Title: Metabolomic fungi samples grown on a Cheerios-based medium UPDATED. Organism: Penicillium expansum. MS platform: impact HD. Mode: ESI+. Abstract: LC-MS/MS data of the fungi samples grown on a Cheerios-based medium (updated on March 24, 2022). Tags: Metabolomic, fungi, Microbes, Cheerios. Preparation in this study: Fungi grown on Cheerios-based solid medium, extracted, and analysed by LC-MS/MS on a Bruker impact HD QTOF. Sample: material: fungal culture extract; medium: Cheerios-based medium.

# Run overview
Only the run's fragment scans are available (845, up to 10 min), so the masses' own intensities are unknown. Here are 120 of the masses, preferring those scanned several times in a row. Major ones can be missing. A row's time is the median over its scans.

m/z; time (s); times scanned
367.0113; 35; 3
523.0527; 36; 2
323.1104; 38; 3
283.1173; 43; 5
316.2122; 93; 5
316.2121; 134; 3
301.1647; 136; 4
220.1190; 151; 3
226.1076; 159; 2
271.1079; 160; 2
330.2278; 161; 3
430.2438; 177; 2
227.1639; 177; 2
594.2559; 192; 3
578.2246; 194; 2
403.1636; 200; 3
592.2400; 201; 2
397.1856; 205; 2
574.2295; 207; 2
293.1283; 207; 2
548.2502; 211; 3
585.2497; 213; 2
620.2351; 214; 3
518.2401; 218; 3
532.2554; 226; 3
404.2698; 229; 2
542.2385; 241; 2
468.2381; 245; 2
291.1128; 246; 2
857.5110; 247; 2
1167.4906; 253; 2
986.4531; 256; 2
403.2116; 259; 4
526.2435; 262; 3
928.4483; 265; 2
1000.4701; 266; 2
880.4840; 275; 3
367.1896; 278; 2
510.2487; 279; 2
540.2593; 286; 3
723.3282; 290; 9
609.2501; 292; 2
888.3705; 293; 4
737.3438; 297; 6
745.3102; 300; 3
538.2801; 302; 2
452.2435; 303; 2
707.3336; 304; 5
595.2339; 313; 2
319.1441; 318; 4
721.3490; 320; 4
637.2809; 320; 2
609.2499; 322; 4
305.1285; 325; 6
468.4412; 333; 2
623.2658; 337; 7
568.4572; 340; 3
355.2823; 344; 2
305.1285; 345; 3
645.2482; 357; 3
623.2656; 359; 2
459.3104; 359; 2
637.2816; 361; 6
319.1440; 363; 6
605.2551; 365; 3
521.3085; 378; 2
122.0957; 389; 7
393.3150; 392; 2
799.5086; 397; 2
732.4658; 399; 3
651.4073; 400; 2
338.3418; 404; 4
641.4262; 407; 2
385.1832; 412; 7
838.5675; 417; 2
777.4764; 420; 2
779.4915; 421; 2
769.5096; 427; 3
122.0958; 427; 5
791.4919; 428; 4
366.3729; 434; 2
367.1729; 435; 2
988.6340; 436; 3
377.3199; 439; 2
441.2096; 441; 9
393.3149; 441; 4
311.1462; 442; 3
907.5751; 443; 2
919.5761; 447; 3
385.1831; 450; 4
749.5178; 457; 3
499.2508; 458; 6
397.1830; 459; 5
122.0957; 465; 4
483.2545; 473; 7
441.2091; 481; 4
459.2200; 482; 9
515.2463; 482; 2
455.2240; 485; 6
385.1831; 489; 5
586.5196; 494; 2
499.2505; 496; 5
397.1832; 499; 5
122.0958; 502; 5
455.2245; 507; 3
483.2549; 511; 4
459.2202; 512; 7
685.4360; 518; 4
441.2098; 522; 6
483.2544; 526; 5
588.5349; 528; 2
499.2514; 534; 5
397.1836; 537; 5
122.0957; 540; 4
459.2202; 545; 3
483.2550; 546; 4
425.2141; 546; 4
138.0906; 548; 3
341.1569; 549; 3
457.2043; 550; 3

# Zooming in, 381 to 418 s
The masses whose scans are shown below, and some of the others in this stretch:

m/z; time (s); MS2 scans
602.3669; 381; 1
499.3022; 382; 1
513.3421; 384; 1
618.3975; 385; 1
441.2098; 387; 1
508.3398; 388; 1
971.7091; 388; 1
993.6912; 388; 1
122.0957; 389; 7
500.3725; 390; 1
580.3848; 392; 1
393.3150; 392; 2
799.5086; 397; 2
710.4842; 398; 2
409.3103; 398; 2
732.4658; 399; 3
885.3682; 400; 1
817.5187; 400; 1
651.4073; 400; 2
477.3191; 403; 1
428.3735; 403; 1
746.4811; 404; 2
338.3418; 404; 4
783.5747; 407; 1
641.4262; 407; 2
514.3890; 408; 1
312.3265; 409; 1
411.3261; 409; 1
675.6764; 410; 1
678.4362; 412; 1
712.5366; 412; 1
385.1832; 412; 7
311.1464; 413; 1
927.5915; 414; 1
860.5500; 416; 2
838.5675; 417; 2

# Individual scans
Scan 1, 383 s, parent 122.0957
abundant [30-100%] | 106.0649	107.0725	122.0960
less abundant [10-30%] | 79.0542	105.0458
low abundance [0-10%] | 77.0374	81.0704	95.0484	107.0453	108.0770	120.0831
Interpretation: Likely formula C8H11N ([M+H]+, ion C8H12N+). Confidence 0.89.
Structure candidates for C8H11N [M+H]+, most likely first:
2,4,6-Trimethylpyridine, Cc1cc(C)nc(C)c1: 0.21
3,5-Xylidine, Cc1cc(C)cc(N)c1: 0.04
2,3-Xylidine, Cc1cccc(N)c1C: 0.03
2,4-Dimethylaniline, Cc1ccc(N)c(C)c1: 0.03
other: 0.69
Peak assignments:
122.0960 = precursor
107.0725 = C7H9N+•
106.0649 = C7H8N+
81.0704 = C6H9+
79.0542 = C6H7+
77.0374 = C6H5+

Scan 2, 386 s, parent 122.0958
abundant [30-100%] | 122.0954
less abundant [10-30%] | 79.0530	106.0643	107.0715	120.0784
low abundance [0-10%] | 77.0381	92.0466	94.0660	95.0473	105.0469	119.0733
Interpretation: Tentative composition C8H12N+. A better scan would help confirm this.

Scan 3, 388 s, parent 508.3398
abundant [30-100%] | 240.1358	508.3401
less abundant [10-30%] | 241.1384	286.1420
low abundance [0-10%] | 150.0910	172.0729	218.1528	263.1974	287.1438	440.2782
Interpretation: [M+Na]+ of C30H47NO4; best candidate, uncertain: Melearoride A, CCCCCC1CCC(C)CCCCC(=O)N(C)C(Cc2ccc(OCC=C(C)C)cc2)C(=O)O1. Another ion of the same compound would help confirm this. Confidence 0.62.
Peak assignments:
286.1420 = C17H20NO3+
263.1974 = C15H28NaO2+
240.1358 = C14H19NNaO+
218.1528 = C14H20NO+
150.0910 = C9H12NO+

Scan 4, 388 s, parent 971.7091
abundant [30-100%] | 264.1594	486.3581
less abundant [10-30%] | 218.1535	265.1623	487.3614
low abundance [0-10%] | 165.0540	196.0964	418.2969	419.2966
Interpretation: Comes out with scan 3, and the two masses fit one molecule, C30H47NO4, as [M+Na]+ there and [2M+H]+ here. [2M+H]+ of C30H47NO4; best candidate, uncertain: Melearoride A, CCCCCC1CCC(C)CCCCC(=O)N(C)C(Cc2ccc(OCC=C(C)C)cc2)C(=O)O1. Another ion of the same compound would help confirm this. Confidence 0.52.
Peak assignments:
264.1594 = C15H22NO3+
218.1535 = C14H20NO+
196.0964 = C10H14NO3+
165.0540 = C9H9O3+

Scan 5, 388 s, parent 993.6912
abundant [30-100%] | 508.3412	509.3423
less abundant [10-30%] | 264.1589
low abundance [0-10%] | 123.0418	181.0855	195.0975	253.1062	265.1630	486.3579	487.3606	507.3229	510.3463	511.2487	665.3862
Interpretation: Comes out with scan 3, and the two masses fit one molecule, C30H47NO4, as [M+Na]+ there and [2M+Na]+ here. The ion is then C60H94N2NaO8+.
Peak assignments:
508.3412 = C32H46NO4+
486.3579 = C30H48NO4+
264.1589 = C15H22NO3+
253.1062 = C13H17O5+
181.0855 = C10H13O3+
123.0418 = C5H8NaO2+

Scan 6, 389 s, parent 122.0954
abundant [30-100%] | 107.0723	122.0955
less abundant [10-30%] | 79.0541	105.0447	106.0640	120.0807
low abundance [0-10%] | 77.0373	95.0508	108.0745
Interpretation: Likely formula C8H11N ([M+H]+, ion C8H12N+). Confidence 0.89.
Structure candidates for C8H11N [M+H]+, most likely first:
2,4,6-Trimethylpyridine, Cc1cc(C)nc(C)c1: 0.21
3,5-Xylidine, Cc1cc(C)cc(N)c1: 0.04
2,3-Xylidine, Cc1cccc(N)c1C: 0.03
2,4-Dimethylaniline, Cc1ccc(N)c(C)c1: 0.03
other: 0.69
Peak assignments:
122.0955 = precursor
107.0723 = C7H9N+•
106.0640 = C7H8N+
79.0541 = C6H7+

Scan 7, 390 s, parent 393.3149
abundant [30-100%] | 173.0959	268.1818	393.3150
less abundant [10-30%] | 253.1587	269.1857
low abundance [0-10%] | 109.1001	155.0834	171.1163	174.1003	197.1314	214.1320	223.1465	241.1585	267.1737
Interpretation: Tentative composition C28H41O+. Another ion of the same compound would help confirm this. Confidence 0.79.
Peak assignments:
393.3150 = precursor
268.1818 = C19H24O+•
267.1737 = C19H23O+
253.1587 = C18H21O+
241.1585 = C17H21O+
223.1465 = C17H19+
197.1314 = C15H17+
173.0959 = C12H13O+
171.1163 = C13H15+
109.1001 = C8H13+

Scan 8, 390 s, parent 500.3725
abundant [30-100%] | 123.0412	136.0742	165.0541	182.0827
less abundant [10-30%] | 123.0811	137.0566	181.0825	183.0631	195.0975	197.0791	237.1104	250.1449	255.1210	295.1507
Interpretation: Composition C31H50NO4+; not identified further.

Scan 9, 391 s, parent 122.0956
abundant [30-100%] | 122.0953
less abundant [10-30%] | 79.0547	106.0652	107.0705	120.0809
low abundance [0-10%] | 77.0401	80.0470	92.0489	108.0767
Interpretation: Likely formula C8H11N ([M+H]+, ion C8H12N+). Confidence 0.88.
Structure candidates for C8H11N [M+H]+, most likely first:
2,4,6-Trimethylpyridine, Cc1cc(C)nc(C)c1: 0.21
3,5-Xylidine, Cc1cc(C)cc(N)c1: 0.04
2,3-Xylidine, Cc1cccc(N)c1C: 0.03
2,4-Dimethylaniline, Cc1ccc(N)c(C)c1: 0.03
other: 0.69
Peak assignments:
122.0953 = precursor
106.0652 = C7H8N+
92.0489 = C6H6N+
79.0547 = C6H7+

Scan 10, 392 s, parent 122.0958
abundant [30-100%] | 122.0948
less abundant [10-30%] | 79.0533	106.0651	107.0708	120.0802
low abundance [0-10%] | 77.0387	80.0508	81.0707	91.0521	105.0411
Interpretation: Likely formula C8H11N ([M+H]+, ion C8H12N+). Confidence 0.89.
Structure candidates for C8H11N [M+H]+, most likely first:
2,4,6-Trimethylpyridine, Cc1cc(C)nc(C)c1: 0.21
3,5-Xylidine, Cc1cc(C)cc(N)c1: 0.04
2,3-Xylidine, Cc1cccc(N)c1C: 0.03
2,4-Dimethylaniline, Cc1ccc(N)c(C)c1: 0.03
other: 0.69
Peak assignments:
122.0948 = precursor
106.0651 = C7H8N+
79.0533 = C6H7+
77.0387 = C6H5+

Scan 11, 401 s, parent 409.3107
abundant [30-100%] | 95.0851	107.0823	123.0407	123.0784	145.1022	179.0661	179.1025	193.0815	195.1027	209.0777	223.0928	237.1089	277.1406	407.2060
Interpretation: Tentative composition C28H41O2+. A better scan would help confirm this. Some main peaks are unassigned, so the spectrum may be mixed.

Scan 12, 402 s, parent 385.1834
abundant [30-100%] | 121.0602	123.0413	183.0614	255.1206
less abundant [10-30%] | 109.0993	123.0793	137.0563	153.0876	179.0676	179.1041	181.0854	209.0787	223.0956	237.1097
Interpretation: Formula: undetermined. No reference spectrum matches.

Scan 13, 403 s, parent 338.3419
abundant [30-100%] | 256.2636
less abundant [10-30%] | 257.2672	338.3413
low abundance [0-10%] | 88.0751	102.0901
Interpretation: [M+H]+ of C22H43NO; probably N-cyclohexylhexadecanamide, CCCCCCCCCCCCCCCC(=O)NC1CCCCC1 or a near isomer. Confidence 0.74. Likely class: Fatty Acyls.
Peak assignments:
338.3413 = precursor
256.2636 = C16H34NO+

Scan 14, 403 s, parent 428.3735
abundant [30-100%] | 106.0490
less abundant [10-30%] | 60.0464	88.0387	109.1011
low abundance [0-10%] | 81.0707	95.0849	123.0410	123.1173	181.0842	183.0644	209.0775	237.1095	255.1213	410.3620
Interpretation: [M+H]+ of C25H49NO4; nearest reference C(CCCCCCCCCCCCCCCCCCCC)C(=O)NC(CO)C(=O)O, or a close isomer. Branching and double-bond position are not determined by this spectrum.
Peak assignments:
410.3620 = C25H48NO3+
123.1173 = C9H15+
109.1011 = C8H13+
106.0490 = C3H8NO3+
95.0849 = C7H11+
88.0387 = C3H6NO2+

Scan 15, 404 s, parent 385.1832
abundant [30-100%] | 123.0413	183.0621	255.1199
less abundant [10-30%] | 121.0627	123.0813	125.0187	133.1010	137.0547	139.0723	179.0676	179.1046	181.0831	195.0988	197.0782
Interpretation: Tentative composition C17H30NaO8+. Confidence 0.60.
Peak assignments:
255.1199 = C11H20NaO5+
197.0782 = C8H14NaO4+
195.0988 = C9H16NaO3+
183.0621 = C7H12NaO4+
181.0831 = C8H14NaO3+
179.1046 = C9H16NaO2+
179.0676 = C8H12NaO3+
139.0723 = C6H12NaO2+
133.1010 = C10H13+
123.0413 = C5H8NaO2+
121.0627 = C6H10NaO+

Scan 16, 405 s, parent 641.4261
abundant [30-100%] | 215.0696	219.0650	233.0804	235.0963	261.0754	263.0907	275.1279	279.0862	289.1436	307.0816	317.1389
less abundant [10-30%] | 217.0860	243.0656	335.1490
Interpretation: Tentative composition C35H61O10+. Another ion of the same compound would help confirm this. Confidence 0.65.
Peak assignments:
335.1490 = C18H23O6+
307.0816 = C15H15O7+
289.1436 = C17H21O4+
279.0862 = C14H15O6+
275.1279 = C16H19O4+
263.0907 = C14H15O5+
261.0754 = C14H13O5+
235.0963 = C13H15O4+
233.0804 = C13H13O4+
219.0650 = C12H11O4+
217.0860 = C13H13O3+
215.0696 = C13H11O3+

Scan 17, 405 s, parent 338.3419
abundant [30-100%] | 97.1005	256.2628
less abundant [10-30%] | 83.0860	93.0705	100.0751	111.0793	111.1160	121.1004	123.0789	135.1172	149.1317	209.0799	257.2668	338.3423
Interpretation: Likely formula C22H43NO ([M+H]+, ion C22H44NO+). Confidence 0.76.
Structure candidates for C22H43NO [M+H]+, most likely first:
N-cyclohexylhexadecanamide, CCCCCCCCCCCCCCCC(=O)NC1CCCCC1: 0.41
other: 0.59
Peak assignments:
338.3423 = precursor
256.2628 = C16H34NO+
149.1317 = C11H17+
135.1172 = C10H15+
121.1004 = C9H13+
111.1160 = C8H15+
111.0793 = C7H11O+
100.0751 = C5H10NO+
97.1005 = C7H13+
83.0860 = C6H11+

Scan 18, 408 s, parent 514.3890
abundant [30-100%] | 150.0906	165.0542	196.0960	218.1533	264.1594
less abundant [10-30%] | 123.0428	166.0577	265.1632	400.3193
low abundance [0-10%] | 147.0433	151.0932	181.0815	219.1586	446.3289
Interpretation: Formula: undetermined. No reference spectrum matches. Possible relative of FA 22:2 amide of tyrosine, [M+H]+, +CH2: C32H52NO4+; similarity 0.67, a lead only.

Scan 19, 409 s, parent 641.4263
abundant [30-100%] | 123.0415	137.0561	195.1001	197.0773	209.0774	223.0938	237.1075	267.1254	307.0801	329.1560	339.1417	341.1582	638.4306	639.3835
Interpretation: Tentative composition C35H61O10+. Another ion of the same compound would help confirm this. Some main peaks are unassigned, so the spectrum may be mixed.

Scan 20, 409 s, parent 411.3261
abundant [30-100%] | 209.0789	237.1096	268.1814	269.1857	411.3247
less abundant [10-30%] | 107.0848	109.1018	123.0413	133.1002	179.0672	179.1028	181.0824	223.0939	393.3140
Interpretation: Tentative composition C28H43O2+.

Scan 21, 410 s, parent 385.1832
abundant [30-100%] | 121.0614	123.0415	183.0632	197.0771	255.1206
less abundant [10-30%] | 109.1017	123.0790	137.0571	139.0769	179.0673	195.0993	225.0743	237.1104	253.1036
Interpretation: Tentative composition C17H30NaO8+. Confidence 0.60.
Peak assignments:
253.1036 = C11H18NaO5+
197.0771 = C8H14NaO4+
195.0993 = C9H16NaO3+
179.0673 = C8H12NaO3+
137.0571 = C6H10NaO2+
123.0790 = C8H11O+
123.0415 = C5H8NaO2+
121.0614 = C6H10NaO+
109.1017 = C8H13+

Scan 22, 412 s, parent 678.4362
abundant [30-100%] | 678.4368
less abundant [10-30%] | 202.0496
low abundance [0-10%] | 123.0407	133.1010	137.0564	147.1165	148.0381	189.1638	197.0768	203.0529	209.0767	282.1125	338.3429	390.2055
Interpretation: Fragments with one fitting formula: 147.1165 C11H15+, 133.1010 C10H13+. Formula: undetermined. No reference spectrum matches.

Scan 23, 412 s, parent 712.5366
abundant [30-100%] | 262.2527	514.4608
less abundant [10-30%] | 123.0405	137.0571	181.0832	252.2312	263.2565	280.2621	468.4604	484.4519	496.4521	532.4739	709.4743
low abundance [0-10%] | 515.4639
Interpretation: Likely the lipid HexCer 34:3;O3 (C40H73NO9, [M+H]+). Confidence 0.86.
Peak assignments:
514.4608 = C34H60NO2+
484.4519 = C33H58NO+
280.2621 = C18H34NO+
262.2527 = C18H32N+
252.2312 = C16H30NO+

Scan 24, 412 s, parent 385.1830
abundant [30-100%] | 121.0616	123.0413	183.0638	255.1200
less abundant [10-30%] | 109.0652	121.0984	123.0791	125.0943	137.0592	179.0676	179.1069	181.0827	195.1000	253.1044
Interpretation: Fragments with one fitting formula: 109.0652 C7H9O+. Formula candidates: C17H30NaO8+, score 0.18. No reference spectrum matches.

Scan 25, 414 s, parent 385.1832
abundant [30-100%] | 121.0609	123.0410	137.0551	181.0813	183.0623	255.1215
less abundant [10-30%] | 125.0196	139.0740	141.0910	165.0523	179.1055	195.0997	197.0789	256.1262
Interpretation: Fragments with one fitting formula: 141.0910 C8H13O2+. Formula: undetermined. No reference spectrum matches.

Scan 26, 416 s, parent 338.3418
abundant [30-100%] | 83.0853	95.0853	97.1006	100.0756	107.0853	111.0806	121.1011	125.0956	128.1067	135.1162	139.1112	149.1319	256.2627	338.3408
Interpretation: Likely formula C22H43NO ([M+H]+, ion C22H44NO+). Confidence 0.94.
Peak assignments:
338.3408 = precursor
256.2627 = C16H34NO+
149.1319 = C11H17+
139.1112 = C9H15O+
135.1162 = C10H15+
128.1067 = C7H14NO+
125.0956 = C8H13O+
121.1011 = C9H13+
111.0806 = C7H11O+
107.0853 = C8H11+
100.0756 = C5H10NO+
97.1006 = C7H13+
95.0853 = C7H11+
83.0853 = C6H11+

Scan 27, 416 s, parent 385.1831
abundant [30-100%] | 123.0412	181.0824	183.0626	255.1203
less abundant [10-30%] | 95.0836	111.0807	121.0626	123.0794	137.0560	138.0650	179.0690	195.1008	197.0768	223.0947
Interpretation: Tentative composition C17H30NaO8+. Confidence 0.60.
Peak assignments:
255.1203 = C11H20NaO5+
197.0768 = C8H14NaO4+
195.1008 = C11H15O3+
183.0626 = C7H12NaO4+
181.0824 = C8H14NaO3+
179.0690 = C10H11O3+
137.0560 = C6H10NaO2+
123.0794 = C8H11O+
123.0412 = C5H8NaO2+
121.0626 = C6H10NaO+
111.0807 = C7H11O+

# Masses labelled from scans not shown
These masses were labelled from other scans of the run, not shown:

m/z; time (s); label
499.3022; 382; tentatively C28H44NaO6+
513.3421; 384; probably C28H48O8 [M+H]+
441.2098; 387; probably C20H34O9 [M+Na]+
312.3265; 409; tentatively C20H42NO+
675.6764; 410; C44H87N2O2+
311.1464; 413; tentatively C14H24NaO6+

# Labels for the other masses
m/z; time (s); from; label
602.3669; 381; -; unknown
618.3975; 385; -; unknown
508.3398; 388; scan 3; tentatively Melearoride A, C30H47NO4 [M+Na]+
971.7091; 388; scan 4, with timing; probably [2M+H]+ of the molecule that gives 508.3398 (tentatively Melearoride A)
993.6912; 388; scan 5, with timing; probably [2M+Na]+ of the molecule that gives 508.3398 (tentatively Melearoride A)
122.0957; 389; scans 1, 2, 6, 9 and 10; probably C8H11N [M+H]+
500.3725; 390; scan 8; probably C31H50NO4+
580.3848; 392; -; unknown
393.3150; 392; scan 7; tentatively C28H41O+
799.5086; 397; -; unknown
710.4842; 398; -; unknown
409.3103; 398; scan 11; tentatively C28H41O2+ (the spectrum may be mixed)
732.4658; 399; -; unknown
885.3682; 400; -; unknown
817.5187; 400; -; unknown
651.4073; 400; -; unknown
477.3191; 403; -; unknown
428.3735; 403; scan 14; tentatively CCCCCCCCCCCCCCCCCCCCCC(=O)NC(CO)C(=O)O or an isomer, C25H49NO4 [M+H]+
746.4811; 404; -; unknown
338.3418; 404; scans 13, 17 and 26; likely N-cyclohexylhexadecanamide or an isomer, C22H43NO [M+H]+, usually a lab contaminant
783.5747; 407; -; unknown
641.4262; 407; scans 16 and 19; tentatively C35H61O10+
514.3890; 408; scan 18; unknown
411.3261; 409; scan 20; tentatively C28H43O2+
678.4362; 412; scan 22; unknown
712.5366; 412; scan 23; likely HexCer 34:3;O3, C40H73NO9 [M+H]+
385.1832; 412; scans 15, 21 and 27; tentatively C17H30NaO8+
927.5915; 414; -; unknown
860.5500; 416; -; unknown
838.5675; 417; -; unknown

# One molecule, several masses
- At 388 s, 3 masses probably come from one molecule, tentatively Melearoride A (C30H47NO4): 508.3398 [M+Na]+, 971.7091 [2M+H]+ and 993.6912 [2M+Na]+.